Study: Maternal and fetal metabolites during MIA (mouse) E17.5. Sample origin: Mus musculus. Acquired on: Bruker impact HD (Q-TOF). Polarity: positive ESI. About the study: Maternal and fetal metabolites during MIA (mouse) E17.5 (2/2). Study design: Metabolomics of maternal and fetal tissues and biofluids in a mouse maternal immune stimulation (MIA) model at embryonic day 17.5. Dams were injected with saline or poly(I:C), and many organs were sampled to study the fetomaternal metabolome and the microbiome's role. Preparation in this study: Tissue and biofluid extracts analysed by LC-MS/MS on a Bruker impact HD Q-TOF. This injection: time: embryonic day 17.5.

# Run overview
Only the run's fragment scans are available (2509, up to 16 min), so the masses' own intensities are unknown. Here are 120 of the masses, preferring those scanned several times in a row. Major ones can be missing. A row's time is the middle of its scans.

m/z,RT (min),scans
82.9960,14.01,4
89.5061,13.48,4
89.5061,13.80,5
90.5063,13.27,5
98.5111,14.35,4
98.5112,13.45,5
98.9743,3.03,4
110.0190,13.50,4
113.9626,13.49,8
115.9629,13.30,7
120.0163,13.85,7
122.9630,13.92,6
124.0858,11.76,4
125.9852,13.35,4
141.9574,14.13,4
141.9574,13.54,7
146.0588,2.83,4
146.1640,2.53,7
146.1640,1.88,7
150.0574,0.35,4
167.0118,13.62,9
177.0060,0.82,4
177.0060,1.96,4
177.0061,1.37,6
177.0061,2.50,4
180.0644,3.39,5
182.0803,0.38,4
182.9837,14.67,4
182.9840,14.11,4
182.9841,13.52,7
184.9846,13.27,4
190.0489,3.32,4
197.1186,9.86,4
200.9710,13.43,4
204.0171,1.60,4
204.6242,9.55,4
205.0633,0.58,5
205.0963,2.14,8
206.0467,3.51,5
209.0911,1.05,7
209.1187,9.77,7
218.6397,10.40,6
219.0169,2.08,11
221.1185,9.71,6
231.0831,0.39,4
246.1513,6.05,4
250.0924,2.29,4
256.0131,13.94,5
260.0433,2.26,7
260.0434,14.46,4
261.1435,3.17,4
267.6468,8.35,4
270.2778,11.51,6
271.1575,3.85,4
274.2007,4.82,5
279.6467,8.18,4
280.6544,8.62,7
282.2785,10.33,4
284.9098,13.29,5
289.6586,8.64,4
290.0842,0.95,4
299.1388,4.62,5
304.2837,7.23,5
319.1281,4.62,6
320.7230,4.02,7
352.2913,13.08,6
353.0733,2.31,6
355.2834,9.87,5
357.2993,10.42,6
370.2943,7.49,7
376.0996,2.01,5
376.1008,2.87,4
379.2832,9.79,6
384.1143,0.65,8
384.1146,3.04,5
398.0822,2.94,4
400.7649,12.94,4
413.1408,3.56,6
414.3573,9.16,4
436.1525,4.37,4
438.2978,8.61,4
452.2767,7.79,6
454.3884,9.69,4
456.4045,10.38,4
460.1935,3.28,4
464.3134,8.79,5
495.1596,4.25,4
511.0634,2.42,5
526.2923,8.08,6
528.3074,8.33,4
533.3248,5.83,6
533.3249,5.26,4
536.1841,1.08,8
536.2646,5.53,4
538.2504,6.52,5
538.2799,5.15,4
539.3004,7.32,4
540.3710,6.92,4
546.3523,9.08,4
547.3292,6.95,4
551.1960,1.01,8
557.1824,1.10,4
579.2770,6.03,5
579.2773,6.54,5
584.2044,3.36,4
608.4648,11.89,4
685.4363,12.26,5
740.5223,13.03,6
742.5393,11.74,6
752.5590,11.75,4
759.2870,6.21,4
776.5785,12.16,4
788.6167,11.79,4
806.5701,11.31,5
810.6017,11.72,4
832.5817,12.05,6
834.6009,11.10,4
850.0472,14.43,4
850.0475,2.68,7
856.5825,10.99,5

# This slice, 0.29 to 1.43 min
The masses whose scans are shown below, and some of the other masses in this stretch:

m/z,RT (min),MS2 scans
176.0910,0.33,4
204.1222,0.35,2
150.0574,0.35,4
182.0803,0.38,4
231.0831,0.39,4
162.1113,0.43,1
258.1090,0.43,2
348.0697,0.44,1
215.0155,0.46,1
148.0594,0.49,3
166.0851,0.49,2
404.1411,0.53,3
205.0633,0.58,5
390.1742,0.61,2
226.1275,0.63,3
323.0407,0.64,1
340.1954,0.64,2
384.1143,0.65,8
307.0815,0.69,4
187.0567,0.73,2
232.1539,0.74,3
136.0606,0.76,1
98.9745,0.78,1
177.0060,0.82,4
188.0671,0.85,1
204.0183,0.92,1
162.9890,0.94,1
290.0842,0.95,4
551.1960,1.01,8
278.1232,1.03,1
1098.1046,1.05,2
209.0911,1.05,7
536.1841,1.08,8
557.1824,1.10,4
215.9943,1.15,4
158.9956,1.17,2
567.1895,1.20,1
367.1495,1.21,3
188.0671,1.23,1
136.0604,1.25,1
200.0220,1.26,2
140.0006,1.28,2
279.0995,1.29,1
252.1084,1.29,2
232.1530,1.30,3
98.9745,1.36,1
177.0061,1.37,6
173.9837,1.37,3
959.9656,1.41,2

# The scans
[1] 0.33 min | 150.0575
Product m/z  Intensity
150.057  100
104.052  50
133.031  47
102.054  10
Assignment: C5H11NO2S, seen as [M+H]+; assigned to Methionine, CSCCC(N)C(=O)O.
Peak formulas, by exact mass: 150.057 = C5H12NO2S+ precursor; 133.031 = C5H9O2S+ (loss of NH3); 104.052 = C4H10NS+ (loss of CH2O2); 102.054 = C4H8NO2+ (loss of CH4S)
Candidates for C5H11NO2S [M+H]+, with the chance of each: Methionine, CSCCC(N)C(=O)O (91%); something else (9%)

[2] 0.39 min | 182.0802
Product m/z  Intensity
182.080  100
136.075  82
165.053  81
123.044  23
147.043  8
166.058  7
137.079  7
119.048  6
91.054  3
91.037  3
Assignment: [M+H]+ of Tyrosine (C9H11NO3); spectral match. NC(Cc1ccc(O)cc1)C(=O)O.
Peak formulas, by exact mass: 182.080 = C9H12NO3+ precursor; 165.053 = C9H9O3+ (loss of NH3); 147.043 = C9H7O2+ (loss of H2O + NH3); 136.075 = C8H10NO+ (loss of CH2O2); 123.044 = C7H7O2+ (loss of C2H5NO); 119.048 = C8H7O+ (loss of CH5NO2); 91.054 = C7H7+ (loss of C2H5NO3)

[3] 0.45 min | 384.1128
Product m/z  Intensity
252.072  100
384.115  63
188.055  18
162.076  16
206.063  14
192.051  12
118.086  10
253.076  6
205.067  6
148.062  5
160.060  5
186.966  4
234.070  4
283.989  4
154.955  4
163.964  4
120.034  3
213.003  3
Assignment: Tentative: S-N6-succinyladenosine (C14H17N5O8, [M+H]+), O=C(O)CC(Nc1ncnc2c1ncn2C1OC(CO)C(O)C1O)C(=O)O, or a close isomer.
Peak formulas, by exact mass: 384.115 = C14H18N5O8+ precursor; 252.072 = C9H10N5O4+; 192.051 = C7H6N5O2+; 188.055 = C8H6N5O+

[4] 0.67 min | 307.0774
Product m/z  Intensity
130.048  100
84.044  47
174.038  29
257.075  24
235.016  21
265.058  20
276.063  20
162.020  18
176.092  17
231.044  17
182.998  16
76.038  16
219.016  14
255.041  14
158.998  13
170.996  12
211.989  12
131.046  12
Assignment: Mass differences fit C6H8O6 to 131.046. Small ions: 130.048 C5H8NO3+, 84.044 C4H6NO+, 76.038 C2H6NO2+. Often a marker: 84.044 (glutamate or glutamine fragment); isomers are possible. No confident formula. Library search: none.

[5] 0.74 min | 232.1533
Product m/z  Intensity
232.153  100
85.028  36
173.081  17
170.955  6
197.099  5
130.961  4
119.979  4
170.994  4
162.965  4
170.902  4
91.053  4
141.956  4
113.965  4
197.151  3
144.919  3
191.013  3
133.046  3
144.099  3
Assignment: Ion formula C11H22NO4+; adduct and structure open.
Peak formulas, by exact mass: 232.153 = C11H22NO4+ precursor; 173.081 = C8H13O4+ (loss of C3H9N); 85.028 = C4H5O2+

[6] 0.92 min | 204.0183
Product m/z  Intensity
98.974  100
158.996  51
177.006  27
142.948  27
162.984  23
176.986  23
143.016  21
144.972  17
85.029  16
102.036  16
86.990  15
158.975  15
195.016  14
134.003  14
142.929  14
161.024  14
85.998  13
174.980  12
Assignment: Mass differences fit HCN to 177.006, CH3NO to 158.996. Small ions: 85.029 C4H5O2+. No confident formula. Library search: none.

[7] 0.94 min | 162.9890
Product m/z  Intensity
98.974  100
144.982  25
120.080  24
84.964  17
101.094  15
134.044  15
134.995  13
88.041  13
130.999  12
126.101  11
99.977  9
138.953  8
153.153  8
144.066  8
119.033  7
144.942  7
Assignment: Mass differences fit CH2O2 + H2O to 98.974. No confident formula. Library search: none.

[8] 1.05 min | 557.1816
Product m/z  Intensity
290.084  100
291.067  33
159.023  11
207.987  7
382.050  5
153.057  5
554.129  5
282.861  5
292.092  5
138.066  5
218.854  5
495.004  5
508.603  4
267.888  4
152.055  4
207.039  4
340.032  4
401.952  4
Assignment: Ion formula probably C20H26N10NaO8+. This ion alone may not settle the call.

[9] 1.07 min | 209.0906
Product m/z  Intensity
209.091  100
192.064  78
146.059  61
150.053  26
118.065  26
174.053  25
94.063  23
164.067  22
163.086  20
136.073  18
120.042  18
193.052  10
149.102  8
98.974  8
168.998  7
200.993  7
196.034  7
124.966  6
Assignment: Likely Kynurenine, Nc1ccccc1C(=O)CC(N)C(=O)O (C10H12N2O3, [M+H]+). Class: Organooxygen compounds. A better scan would help confirm this.
Peak formulas, by exact mass: 209.091 = C10H13N2O3+ precursor; 192.064 = C10H10NO3+ (loss of NH3); 163.086 = C9H11N2O+ (loss of CH2O2); 146.059 = C9H8NO+ (loss of CH5NO2); 118.065 = C8H8N+ (loss of C2H5NO3)
Candidates for C10H12N2O3 [M+H]+, with the chance of each: Kynurenine, Nc1ccccc1C(=O)CC(N)C(=O)O (88%); something else (12%)

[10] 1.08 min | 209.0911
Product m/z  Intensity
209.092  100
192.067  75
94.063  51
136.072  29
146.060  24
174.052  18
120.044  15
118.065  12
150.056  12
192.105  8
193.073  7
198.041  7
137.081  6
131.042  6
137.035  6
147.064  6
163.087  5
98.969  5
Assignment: Ion formula C10H13N2O3+; adduct and structure open. A better scan would help confirm this.

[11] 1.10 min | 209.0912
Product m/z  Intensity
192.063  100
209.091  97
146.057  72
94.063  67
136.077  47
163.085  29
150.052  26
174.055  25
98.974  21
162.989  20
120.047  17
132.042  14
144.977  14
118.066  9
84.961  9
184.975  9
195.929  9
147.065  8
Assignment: Ion formula C10H13N2O3+; adduct and structure open. A better scan would help confirm this.

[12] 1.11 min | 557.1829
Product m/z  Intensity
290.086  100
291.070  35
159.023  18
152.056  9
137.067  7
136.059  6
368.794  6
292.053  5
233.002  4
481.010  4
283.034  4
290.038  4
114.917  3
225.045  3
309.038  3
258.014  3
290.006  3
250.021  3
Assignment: No confident formula. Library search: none.

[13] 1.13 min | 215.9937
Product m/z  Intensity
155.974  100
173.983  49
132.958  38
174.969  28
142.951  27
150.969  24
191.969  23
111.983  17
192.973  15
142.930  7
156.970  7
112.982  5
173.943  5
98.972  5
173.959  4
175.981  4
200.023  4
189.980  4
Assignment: Reads as inorganic or metal-containing ion.

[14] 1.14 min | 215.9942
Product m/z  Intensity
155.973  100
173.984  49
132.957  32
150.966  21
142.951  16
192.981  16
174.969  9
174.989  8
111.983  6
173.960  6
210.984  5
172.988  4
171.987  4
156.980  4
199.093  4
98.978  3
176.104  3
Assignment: Reads as inorganic or metal-containing ion.

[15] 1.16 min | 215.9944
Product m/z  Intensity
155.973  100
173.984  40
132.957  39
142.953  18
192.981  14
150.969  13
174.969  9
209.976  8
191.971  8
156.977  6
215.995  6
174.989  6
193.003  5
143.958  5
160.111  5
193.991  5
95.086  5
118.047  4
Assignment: Reads as inorganic or metal-containing ion.

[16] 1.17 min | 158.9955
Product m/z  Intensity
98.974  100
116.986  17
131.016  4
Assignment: Reads as inorganic or metal-containing ion.

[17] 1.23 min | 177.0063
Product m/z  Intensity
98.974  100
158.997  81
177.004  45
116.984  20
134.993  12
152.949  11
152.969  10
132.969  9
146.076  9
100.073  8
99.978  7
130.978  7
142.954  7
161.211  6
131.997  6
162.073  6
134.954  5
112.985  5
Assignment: Reads as inorganic or metal-containing ion.

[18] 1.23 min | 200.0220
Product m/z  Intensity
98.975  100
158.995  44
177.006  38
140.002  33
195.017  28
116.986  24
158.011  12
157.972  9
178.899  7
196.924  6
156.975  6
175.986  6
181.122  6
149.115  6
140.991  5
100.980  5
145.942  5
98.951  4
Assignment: Reads as calcium adduct ion (CaC6H10NO4+).

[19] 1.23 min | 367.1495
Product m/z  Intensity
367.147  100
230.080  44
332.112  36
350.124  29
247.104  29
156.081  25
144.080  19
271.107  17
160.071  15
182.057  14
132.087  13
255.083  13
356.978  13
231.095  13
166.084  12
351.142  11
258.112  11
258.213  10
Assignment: [M+H]+ of C17H22N2O7; a weak lead is Tryptophan 2-C-mannoside, NC(Cc1c(C2OC(CO)C(O)C(O)C2O)[nH]c2ccccc12)C(=O)O or something close to it. A better scan would help confirm this.
Peak formulas, by exact mass: 367.147 = C17H23N2O7+ precursor; 332.112 = C17H18NO6+ (loss of H2O + NH3); 271.107 = C15H15N2O3+; 258.112 = C15H16NO3+; 230.080 = C13H12NO3+; 182.057 = C9H10O4+•; 156.081 = C11H10N+; 144.080 = C10H10N+
Candidates for C17H22N2O7 [M+H]+, with the chance of each: Tryptophan 2-C-mannoside, NC(Cc1c(C2OC(CO)C(O)C(O)C2O)[nH]c2ccccc12)C(=O)O (34%); O=C(O)C1Cc2c([nH]c3ccccc23)C(C(O)C(O)C(O)C(O)CO)N1 (8%); something else (58%)

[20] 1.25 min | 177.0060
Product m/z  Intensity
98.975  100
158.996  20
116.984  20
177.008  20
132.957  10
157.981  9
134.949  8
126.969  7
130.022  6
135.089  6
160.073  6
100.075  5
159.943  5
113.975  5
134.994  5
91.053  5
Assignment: Reads as inorganic or metal-containing ion.

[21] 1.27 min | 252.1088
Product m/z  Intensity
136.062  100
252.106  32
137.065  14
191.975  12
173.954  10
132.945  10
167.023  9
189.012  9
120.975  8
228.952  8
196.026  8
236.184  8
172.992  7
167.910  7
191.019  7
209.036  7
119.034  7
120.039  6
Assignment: Ion C10H14N5O3+, likely [M+H]+ of C10H13N5O3; structure open.
Peak formulas, by exact mass: 252.106 = C10H14N5O3+ precursor; 136.062 = C5H6N5+; 119.034 = C5H3N4+
Candidates for C10H13N5O3 [M+H]+, with the chance of each: cordycepin, Nc1ncnc2c1ncn2C1OC(CO)CC1O (30%); 5'-deoxyadenosine, CC1OC(n2cnc3c(N)ncnc32)C(O)C1O (7%); Deoxyadenosine, Nc1ncnc2c1ncn2C1CC(O)C(CO)O1 (5%); Oxetanocin A, Nc1ncnc2c1ncn2C1OC(CO)C1CO (4%); something else (54%)

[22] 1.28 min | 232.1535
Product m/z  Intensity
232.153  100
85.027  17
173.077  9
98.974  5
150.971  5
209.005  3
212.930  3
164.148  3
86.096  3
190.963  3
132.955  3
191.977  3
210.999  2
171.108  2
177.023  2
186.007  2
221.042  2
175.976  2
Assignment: Ion formula probably C11H22NO4+.

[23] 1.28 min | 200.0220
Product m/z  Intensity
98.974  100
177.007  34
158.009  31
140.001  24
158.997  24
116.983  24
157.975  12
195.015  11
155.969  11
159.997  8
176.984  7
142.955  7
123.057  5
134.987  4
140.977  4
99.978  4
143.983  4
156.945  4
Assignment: Reads as calcium adduct ion (CaC6H10NO4+).

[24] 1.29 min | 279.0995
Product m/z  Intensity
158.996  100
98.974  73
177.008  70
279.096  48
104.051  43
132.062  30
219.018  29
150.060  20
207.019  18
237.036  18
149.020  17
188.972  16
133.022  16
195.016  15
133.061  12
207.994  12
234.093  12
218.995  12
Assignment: Ion formula C10H19N2O5S+; adduct and structure open. A better scan would help confirm this.

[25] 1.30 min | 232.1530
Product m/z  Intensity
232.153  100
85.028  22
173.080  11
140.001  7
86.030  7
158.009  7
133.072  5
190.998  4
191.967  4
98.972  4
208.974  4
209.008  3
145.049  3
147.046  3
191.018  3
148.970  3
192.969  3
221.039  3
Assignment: Ion formula probably C11H22NO4+.

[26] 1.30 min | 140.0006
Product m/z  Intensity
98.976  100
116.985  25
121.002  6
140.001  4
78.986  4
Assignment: Reads as inorganic or metal-containing ion.

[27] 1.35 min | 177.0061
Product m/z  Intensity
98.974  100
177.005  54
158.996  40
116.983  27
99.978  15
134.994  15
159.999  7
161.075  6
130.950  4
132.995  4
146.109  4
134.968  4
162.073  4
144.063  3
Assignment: Reads as inorganic or metal-containing ion.

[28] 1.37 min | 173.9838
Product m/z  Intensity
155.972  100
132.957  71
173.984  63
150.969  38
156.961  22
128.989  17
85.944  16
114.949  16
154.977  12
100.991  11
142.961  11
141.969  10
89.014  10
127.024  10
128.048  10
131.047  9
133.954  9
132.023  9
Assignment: Ion formula probably C3H3ClFN3NaO+.
Peak formulas, by exact mass: 173.984 = C3H3ClFN3NaO+ precursor; 155.972 = C3HClFN3Na+ (loss of H2O); 89.014 = C2H2FN2O+ (loss of CHClNNa)

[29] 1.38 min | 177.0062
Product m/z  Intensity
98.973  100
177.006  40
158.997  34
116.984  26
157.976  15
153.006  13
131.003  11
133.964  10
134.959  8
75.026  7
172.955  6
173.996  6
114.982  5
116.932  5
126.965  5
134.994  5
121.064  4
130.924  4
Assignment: Reads as inorganic or metal-containing ion.

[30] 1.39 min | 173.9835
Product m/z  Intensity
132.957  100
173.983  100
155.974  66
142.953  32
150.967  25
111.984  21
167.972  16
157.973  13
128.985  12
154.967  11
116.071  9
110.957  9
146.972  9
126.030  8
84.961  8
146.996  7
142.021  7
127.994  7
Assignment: Reads as inorganic or metal-containing ion.

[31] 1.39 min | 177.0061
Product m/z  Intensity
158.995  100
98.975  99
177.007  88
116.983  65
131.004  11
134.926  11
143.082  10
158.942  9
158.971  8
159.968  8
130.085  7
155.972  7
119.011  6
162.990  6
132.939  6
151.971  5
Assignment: Reads as inorganic or metal-containing ion.

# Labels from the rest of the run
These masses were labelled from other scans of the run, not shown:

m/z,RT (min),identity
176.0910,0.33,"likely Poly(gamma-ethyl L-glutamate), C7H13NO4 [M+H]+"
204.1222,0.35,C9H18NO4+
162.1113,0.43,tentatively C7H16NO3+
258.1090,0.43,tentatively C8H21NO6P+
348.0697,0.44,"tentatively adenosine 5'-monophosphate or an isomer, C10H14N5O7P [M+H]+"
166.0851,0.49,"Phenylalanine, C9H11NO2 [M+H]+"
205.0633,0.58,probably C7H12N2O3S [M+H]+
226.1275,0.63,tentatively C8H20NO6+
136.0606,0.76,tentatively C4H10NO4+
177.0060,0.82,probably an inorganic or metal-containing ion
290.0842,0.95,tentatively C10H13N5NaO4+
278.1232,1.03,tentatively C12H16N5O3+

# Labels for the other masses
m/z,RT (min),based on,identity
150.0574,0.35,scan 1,"Methionine, C5H11NO2S [M+H]+"
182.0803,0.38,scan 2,"putatively Tyrosine, C9H11NO3 [M+H]+"
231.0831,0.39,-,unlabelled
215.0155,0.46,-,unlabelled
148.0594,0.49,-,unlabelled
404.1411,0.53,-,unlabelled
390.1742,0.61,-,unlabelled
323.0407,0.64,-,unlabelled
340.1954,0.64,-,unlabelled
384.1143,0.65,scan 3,"tentatively S-N6-succinyladenosine or an isomer, C14H17N5O8 [M+H]+"
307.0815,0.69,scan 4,unlabelled
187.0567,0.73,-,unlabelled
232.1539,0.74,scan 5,C11H22NO4+
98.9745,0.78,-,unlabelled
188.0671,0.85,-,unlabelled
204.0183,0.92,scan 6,unlabelled
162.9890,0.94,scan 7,unlabelled
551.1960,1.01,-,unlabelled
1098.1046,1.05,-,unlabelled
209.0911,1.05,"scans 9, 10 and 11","likely Kynurenine, C10H12N2O3 [M+H]+"
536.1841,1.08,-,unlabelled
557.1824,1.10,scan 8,tentatively C20H26N10NaO8+
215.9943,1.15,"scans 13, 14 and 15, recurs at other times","probably an inorganic or metal-containing ion (perhaps background, or a peak's tail)"
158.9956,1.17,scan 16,probably an inorganic or metal-containing ion
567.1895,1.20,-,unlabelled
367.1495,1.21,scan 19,"tentatively Tryptophan 2-C-mannoside or an isomer, C17H22N2O7 [M+H]+"
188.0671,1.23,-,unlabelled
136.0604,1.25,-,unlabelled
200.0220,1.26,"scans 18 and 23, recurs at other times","probably a calcium adduct ion (perhaps background, or a peak's tail)"
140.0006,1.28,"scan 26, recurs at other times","probably an inorganic or metal-containing ion (perhaps background, or a peak's tail)"
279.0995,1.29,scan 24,probably C10H19N2O5S+
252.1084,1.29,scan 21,probably C10H13N5O3 [M+H]+
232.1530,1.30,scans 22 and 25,tentatively C11H22NO4+
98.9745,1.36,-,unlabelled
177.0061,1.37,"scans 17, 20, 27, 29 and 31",probably an inorganic or metal-containing ion
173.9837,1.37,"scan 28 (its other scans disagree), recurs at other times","tentatively C3H3ClFN3NaO+ (perhaps background, or a peak's tail)"
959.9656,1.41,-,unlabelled